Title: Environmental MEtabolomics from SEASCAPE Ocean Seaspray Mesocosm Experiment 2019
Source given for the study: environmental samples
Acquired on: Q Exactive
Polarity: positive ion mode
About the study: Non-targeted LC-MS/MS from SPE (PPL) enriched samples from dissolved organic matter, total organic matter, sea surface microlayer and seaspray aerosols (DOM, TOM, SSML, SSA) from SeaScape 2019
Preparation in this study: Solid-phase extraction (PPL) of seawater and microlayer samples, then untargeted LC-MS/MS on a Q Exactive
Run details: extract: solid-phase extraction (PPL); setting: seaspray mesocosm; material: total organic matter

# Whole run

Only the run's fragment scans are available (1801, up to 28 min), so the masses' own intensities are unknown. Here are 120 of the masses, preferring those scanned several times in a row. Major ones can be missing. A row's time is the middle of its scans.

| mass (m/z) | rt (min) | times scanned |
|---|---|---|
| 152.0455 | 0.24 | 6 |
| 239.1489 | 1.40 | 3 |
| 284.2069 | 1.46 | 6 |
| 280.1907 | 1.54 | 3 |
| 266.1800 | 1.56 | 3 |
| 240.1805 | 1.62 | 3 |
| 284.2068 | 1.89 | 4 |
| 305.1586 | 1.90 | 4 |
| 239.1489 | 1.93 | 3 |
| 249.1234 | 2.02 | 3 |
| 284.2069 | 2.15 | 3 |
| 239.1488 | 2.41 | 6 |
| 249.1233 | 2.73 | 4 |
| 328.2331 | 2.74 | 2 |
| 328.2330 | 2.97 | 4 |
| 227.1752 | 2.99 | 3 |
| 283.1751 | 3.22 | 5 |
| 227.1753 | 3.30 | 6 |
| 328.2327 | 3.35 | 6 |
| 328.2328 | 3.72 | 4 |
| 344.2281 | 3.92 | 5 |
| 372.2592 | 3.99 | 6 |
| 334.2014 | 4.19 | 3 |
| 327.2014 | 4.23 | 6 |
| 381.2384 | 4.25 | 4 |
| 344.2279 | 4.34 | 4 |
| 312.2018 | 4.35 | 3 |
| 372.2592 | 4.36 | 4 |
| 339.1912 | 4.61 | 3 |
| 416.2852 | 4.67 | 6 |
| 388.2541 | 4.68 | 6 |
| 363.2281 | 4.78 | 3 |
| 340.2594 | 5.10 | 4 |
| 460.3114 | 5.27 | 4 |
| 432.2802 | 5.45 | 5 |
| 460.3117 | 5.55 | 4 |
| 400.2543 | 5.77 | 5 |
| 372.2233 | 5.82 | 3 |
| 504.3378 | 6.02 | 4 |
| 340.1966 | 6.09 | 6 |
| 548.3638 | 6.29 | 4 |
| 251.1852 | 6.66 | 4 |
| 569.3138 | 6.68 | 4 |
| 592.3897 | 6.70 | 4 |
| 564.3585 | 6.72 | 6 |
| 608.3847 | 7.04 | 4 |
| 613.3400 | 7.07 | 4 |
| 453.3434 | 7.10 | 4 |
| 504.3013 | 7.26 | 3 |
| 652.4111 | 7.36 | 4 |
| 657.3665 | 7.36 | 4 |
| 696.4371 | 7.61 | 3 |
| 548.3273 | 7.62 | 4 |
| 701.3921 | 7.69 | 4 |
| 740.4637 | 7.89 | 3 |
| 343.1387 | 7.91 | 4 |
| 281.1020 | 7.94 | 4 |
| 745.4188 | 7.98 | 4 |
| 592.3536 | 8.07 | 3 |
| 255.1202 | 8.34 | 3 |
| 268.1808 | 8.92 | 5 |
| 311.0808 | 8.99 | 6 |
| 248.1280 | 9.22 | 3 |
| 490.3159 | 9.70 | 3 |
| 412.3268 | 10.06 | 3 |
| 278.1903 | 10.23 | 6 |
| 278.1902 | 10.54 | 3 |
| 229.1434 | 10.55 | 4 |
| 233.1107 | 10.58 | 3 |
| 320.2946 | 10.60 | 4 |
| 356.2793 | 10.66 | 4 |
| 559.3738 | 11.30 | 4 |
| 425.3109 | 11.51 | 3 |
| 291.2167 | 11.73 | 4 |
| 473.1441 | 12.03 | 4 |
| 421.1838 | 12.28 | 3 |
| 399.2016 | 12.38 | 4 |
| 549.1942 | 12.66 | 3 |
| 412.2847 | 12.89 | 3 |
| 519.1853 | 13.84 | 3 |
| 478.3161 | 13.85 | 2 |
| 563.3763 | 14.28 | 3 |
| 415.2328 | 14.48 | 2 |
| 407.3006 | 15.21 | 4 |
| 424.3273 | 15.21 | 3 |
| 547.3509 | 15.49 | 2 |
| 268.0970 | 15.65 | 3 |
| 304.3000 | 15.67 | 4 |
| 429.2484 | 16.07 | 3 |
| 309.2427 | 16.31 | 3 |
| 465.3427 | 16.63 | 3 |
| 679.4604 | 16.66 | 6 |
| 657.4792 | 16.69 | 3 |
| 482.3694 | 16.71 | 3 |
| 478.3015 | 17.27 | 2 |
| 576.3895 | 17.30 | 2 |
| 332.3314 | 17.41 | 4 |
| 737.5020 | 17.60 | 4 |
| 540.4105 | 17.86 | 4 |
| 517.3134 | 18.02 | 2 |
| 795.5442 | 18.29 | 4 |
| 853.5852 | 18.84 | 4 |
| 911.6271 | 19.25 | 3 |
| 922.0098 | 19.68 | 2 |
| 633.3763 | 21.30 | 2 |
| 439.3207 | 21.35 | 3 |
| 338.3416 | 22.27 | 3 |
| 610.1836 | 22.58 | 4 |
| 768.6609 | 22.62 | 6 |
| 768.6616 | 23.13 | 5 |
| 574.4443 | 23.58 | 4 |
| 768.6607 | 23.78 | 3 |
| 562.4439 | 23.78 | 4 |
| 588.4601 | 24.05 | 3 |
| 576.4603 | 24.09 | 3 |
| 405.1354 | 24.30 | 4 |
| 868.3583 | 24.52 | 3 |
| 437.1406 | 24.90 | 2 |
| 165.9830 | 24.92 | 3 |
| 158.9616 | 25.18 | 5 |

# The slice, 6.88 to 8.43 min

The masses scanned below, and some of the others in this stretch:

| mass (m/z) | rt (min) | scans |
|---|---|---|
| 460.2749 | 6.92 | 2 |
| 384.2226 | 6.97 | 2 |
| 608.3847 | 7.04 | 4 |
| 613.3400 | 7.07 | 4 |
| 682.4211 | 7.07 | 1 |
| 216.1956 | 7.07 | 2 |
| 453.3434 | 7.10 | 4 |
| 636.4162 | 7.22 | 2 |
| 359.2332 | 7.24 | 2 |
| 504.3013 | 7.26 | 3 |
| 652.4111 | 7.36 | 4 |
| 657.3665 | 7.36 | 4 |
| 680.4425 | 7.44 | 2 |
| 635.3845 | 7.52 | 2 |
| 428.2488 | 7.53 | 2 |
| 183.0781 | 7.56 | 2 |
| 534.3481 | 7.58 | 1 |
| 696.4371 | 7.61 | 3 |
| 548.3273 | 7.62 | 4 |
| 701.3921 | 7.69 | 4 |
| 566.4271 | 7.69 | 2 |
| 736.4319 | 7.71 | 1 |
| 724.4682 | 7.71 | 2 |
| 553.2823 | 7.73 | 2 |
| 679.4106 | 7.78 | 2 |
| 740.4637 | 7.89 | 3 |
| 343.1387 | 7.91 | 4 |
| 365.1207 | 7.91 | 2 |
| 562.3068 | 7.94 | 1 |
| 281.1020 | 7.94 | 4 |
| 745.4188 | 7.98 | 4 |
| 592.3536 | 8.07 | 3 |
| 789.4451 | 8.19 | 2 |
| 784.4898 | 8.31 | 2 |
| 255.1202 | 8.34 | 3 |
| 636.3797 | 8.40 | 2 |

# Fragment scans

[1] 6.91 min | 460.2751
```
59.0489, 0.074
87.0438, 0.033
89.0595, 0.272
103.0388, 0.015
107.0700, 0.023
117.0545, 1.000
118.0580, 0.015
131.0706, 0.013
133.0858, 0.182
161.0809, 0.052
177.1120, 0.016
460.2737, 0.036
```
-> [M+NH4]+ of C19H38O11, probably COC(=O)COCCOCCOCCOCCOCCOCCOCCOCCO. Confidence 0.74. Likely class: Carboxylic acids and derivatives.
Possible structures for C19H38O11 [M+NH4]+ (probability): COC(=O)COCCOCCOCCOCCOCCOCCOCCOCCO (74%) | O=C(O)CCOCCOCCOCCOCCOCCOCCOCCOCCO (5%) | something else (21%)

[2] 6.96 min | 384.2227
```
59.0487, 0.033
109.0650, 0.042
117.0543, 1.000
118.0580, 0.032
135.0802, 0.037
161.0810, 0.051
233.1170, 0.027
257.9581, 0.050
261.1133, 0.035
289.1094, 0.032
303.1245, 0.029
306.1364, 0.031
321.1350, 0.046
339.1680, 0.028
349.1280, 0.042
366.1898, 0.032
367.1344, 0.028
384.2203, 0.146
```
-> Likely formula C16H30O9 ([M+NH4]+, ion C16H34NO9+). A better scan would help confirm this. Confidence 0.77.
Possible structures for C16H30O9 [M+NH4]+ (probability): CCOC(=O)CCOCCOCCOCCOCCOCC(=O)OC (10%) | something else (90%)

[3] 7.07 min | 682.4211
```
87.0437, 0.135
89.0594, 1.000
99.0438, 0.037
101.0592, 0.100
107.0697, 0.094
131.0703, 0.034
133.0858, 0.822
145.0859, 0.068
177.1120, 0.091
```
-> Assigned product ions: 133.0858 C6H13O3+, 101.0592 C5H9O2+, 89.0594 C4H9O2+, 87.0437 C4H7O2+. Likely formula C29H60O16 ([M+NH4]+, ion C29H64NO16+). Confidence 0.79.
Possible structures for C29H60O16 [M+NH4]+ (probability): OCCOCCOCCOCCOCCOCCOCCOCC(O)COCCOCCOCCOCCOCCOCCO (in silico) (9%) | COC(O)COCCOCCOCCOCCOCCOCCOCCOCCOCCOCCOCCOCCOCCO (5%) | OCCOCCOCCOCCOCCOCCOCC(O)CC(O)COCCOCCOCCOCCOCCOCCO (in silico) (3%) | something else (83%)

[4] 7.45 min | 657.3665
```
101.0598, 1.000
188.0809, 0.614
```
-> [M+Na]+ of C28H58O15, probably HO-PEG14-OH, OCCOCCOCCOCCOCCOCCOCCOCCOCCOCCOCCOCCOCCOCCO. Confidence 0.80. Likely class: Organooxygen compounds. This ion alone may not settle the call.

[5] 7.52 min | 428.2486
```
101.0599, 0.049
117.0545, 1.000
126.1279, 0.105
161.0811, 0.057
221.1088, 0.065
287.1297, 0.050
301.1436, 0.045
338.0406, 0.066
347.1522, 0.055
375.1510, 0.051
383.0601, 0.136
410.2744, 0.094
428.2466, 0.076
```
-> Likely formula C18H34O10 ([M+NH4]+, ion C18H38NO10+). A better scan would help confirm this. Confidence 0.77.
Possible structures for C18H34O10 [M+NH4]+ (probability): CCOC(=O)CCOCCOCCOCCOCCOCCOCC(=O)OC (31%) | something else (69%)

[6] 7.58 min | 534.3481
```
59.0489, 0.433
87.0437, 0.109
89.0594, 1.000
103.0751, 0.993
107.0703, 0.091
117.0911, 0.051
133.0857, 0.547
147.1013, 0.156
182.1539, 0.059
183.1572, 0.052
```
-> Assigned product ions: 133.0857 C6H13O3+, 103.0751 C5H11O2+, 89.0594 C4H9O2+. [M+NH4]+ of C23H48O12, probably COCCOCCOCCOCCOCCOCCOCCOCCOCCOCCOCCO. Confidence 0.72. Likely class: Organooxygen compounds.
Possible structures for C23H48O12 [M+NH4]+ (probability): COCCOCCOCCOCCOCCOCCOCCOCCOCCOCCOCCO (72%) | something else (28%)

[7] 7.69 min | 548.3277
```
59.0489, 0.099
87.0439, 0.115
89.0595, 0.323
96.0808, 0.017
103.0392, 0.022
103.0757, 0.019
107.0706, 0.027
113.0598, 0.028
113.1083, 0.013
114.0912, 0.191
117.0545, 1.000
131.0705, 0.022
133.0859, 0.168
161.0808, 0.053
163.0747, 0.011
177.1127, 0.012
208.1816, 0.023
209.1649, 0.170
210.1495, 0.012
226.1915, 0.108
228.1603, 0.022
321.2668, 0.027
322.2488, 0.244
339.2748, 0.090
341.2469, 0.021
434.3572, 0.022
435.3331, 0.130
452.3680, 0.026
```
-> Fragment formulas: 133.0859 C6H13O3+, 117.0545 C5H9O3+, 89.0595 C4H9O2+, 87.0439 C4H7O2+. Tentatively COC(=O)COCCOCCOCCOCCOCCOCCOCCOCCOCCOCCO or a related isomer (C23H46O13, [M+NH4]+). Confidence 0.51.
Possible structures for C23H46O13 [M+NH4]+ (probability): COC(=O)COCCOCCOCCOCCOCCOCCOCCOCCOCCOCCO (38%) | O=C(O)CCOCCOCCOCCOCCOCCOCCOCCOCCOCCOCCO (5%) | something else (57%)

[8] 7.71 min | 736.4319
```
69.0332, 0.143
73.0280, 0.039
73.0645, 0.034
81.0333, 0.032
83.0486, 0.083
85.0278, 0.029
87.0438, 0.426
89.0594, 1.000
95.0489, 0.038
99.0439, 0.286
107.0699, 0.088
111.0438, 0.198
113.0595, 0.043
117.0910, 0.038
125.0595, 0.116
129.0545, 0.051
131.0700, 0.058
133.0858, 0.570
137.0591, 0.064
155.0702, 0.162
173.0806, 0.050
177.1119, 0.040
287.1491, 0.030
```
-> Fragments: 133.0858 C6H13O3+, 99.0439 C5H7O2+, 89.0594 C4H9O2+, 87.0438 C4H7O2+. Likely formula C32H62O17 ([M+NH4]+, ion C32H66NO17+). Confidence 0.88.
Possible structures for C32H62O17 [M+NH4]+ (probability): OCCOCCOCCOCCOCCOCCOCCOC1COC2C(OCCOCCOCCOCCOCCOCCO)COC12 (in silico) (12%) | something else (88%)

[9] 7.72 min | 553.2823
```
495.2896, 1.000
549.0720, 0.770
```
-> Ion formula C23H46NaO13+; adduct and structure open. This ion alone may not settle the call.

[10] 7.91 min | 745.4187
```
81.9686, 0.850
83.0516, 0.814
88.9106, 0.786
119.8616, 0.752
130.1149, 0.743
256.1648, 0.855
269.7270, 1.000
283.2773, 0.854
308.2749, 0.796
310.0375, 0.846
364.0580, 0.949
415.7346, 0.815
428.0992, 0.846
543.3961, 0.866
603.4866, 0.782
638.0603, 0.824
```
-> Tentative composition C32H66NaO17+. This ion alone may not settle the call.

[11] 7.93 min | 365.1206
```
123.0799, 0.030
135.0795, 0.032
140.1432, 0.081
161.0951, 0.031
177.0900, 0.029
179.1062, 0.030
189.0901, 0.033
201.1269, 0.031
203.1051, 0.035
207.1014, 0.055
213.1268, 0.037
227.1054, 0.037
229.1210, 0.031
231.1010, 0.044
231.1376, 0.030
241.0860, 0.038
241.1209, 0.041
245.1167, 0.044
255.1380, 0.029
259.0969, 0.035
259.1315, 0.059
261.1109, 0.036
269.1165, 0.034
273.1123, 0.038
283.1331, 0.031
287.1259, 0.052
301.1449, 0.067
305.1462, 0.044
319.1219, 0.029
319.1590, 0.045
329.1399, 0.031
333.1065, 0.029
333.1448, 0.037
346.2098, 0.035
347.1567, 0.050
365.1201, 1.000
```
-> Fragment formulas: 287.1259 C15H20NaO4+, 231.1010 C14H15O3+, 207.1014 C12H15O3+. Tentative composition C16H22NaO8+.

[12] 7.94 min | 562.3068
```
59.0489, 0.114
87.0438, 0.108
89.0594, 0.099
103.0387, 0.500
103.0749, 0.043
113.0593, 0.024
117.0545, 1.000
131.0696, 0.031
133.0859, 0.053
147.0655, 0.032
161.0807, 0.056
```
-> Assigned ions: 117.0545 C5H9O3+, 103.0387 C4H7O3+, 59.0489 C3H7O+. Tentatively COC(=O)COCCOCCOCCOCCOCCOCCOCCOCCOCCOCC(=O)O (C23H44O14, [M+NH4]+). Confidence 0.63. Likely class: Carboxylic acids and derivatives.
Possible structures for C23H44O14 [M+NH4]+ (probability): COC(=O)COCCOCCOCCOCCOCCOCCOCCOCCOCCOCC(=O)O (63%) | something else (37%)

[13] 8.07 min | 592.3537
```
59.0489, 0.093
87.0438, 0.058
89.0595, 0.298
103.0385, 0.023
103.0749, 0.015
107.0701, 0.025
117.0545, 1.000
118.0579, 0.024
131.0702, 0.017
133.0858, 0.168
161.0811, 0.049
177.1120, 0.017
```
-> [M+NH4]+ of C25H50O14, probably COC(=O)COCCOCCOCCOCCOCCOCCOCCOCCOCCOCCOCCO. Confidence 0.73. Likely class: Carboxylic acids and derivatives.
Possible structures for C25H50O14 [M+NH4]+ (probability): COC(=O)COCCOCCOCCOCCOCCOCCOCCOCCOCCOCCOCCO (73%) | something else (27%)

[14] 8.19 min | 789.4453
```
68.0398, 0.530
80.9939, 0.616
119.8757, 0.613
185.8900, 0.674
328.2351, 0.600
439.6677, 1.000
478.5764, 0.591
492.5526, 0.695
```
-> Tentative composition C34H70NaO18+. This ion alone may not settle the call.

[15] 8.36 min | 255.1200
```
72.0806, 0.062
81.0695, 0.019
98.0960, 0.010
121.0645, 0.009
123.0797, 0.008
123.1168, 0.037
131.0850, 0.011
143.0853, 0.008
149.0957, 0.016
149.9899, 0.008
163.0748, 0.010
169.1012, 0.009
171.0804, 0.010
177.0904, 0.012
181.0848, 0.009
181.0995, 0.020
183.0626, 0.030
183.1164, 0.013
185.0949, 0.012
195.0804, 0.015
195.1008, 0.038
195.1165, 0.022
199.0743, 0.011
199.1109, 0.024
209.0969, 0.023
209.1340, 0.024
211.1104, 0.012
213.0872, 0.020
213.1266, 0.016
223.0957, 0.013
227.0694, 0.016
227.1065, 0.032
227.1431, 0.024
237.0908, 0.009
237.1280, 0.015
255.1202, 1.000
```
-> Fragments with one fitting formula: 131.0850 C10H11+, 123.1168 C9H15+, 98.0960 C6H12N+, 81.0695 C6H9+, 72.0806 C4H10N+. No confident formula. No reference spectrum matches.

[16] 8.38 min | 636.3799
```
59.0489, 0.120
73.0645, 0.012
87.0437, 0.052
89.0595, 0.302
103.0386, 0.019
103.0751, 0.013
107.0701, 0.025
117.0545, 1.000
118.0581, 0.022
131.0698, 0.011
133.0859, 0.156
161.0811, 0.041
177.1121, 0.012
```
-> Fragment formulas: 133.0859 C6H13O3+, 117.0545 C5H9O3+, 89.0595 C4H9O2+, 59.0489 C3H7O+. [M+NH4]+ of C27H54O15, probably COC(=O)COCCOCCOCCOCCOCCOCCOCCOCCOCCOCCOCCOCCO. Confidence 0.74. Likely class: Carboxylic acids and derivatives.
Possible structures for C27H54O15 [M+NH4]+ (probability): COC(=O)COCCOCCOCCOCCOCCOCCOCCOCCOCCOCCOCCOCCO (74%) | O=C(O)CCOCCOCCOCCOCCOCCOCCOCCOCCOCCOCCOCCOCCO (6%) | something else (20%)

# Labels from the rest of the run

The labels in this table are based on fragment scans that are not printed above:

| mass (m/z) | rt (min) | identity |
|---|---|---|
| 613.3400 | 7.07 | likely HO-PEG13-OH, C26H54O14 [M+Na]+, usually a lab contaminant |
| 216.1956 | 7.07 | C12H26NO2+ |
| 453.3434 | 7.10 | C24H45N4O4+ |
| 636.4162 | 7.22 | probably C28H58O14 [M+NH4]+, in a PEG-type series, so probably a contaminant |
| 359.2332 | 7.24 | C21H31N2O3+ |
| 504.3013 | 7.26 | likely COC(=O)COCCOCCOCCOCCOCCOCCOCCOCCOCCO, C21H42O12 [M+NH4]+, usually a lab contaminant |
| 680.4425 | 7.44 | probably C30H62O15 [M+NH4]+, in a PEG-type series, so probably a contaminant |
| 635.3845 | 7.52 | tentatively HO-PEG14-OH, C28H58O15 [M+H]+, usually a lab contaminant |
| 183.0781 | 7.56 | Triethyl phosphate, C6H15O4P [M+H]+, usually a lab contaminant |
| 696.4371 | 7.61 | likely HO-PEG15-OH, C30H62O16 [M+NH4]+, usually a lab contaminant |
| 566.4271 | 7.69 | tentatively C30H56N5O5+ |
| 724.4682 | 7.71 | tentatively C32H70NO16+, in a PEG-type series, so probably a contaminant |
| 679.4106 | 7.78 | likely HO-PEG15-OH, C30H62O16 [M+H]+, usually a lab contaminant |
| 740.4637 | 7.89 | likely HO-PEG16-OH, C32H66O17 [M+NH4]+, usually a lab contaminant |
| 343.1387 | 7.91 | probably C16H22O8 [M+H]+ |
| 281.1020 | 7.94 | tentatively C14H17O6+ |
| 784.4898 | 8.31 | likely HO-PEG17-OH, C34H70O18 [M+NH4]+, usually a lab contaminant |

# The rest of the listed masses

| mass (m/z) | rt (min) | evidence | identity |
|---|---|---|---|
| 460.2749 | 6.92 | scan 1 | likely COC(=O)COCCOCCOCCOCCOCCOCCOCCOCCO, C19H38O11 [M+NH4]+, usually a lab contaminant |
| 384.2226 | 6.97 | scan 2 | probably C16H30O9 [M+NH4]+ |
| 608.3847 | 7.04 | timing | probably [M+NH4]+ of the molecule that gives 613.3400 (likely HO-PEG13-OH), usually a lab contaminant |
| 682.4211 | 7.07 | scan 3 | probably C29H60O16 [M+NH4]+ |
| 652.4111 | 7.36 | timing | probably [M+NH4]+ of the molecule that gives 657.3665 (likely HO-PEG14-OH), usually a lab contaminant |
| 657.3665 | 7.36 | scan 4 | likely HO-PEG14-OH, C28H58O15 [M+Na]+, usually a lab contaminant |
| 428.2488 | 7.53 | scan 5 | probably C18H34O10 [M+NH4]+ |
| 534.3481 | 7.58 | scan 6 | likely COCCOCCOCCOCCOCCOCCOCCOCCOCCOCCOCCO, C23H48O12 [M+NH4]+, usually a lab contaminant |
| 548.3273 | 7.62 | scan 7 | tentatively COC(=O)COCCOCCOCCOCCOCCOCCOCCOCCOCCOCCO or an isomer, C23H46O13 [M+NH4]+, usually a lab contaminant |
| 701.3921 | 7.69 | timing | probably [M+Na]+ of the molecule that gives 696.4371 (likely HO-PEG15-OH), usually a lab contaminant |
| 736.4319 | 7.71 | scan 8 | probably C32H62O17 [M+NH4]+ |
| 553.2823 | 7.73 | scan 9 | probably C23H46NaO13+ |
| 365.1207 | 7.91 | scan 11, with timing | probably [M+Na]+ of the molecule that gives 343.1387 (C16H22O8) |
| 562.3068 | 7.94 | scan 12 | tentatively COC(=O)COCCOCCOCCOCCOCCOCCOCCOCCOCCOCC(=O)O, C23H44O14 [M+NH4]+, usually a lab contaminant |
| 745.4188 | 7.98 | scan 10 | tentatively C32H66NaO17+, in a PEG-type series, so probably a contaminant |
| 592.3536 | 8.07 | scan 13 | likely COC(=O)COCCOCCOCCOCCOCCOCCOCCOCCOCCOCCOCCO, C25H50O14 [M+NH4]+, usually a lab contaminant |
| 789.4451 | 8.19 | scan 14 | tentatively C34H70NaO18+, in a PEG-type series, so probably a contaminant |
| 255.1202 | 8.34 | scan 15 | unlabelled |
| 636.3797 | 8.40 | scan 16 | likely COC(=O)COCCOCCOCCOCCOCCOCCOCCOCCOCCOCCOCCOCCO, C27H54O15 [M+NH4]+, usually a lab contaminant |

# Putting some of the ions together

- At 7.07 min, 2 masses probably come from one molecule, likely HO-PEG13-OH (C26H54O14), usually a lab contaminant: 613.3400 [M+Na]+ and 608.3847 [M+NH4]+.
- At 7.36 min, 2 masses probably come from one molecule, likely HO-PEG14-OH (C28H58O15), usually a lab contaminant: 657.3665 [M+Na]+ and 652.4111 [M+NH4]+.
- At 7.61 min, 2 masses probably come from one molecule, likely HO-PEG15-OH (C30H62O16), usually a lab contaminant: 696.4371 [M+NH4]+ and 701.3921 [M+Na]+.
- At 7.91 min, 2 masses probably come from one molecule, C16H22O8: 343.1387 [M+H]+ and 365.1207 [M+Na]+.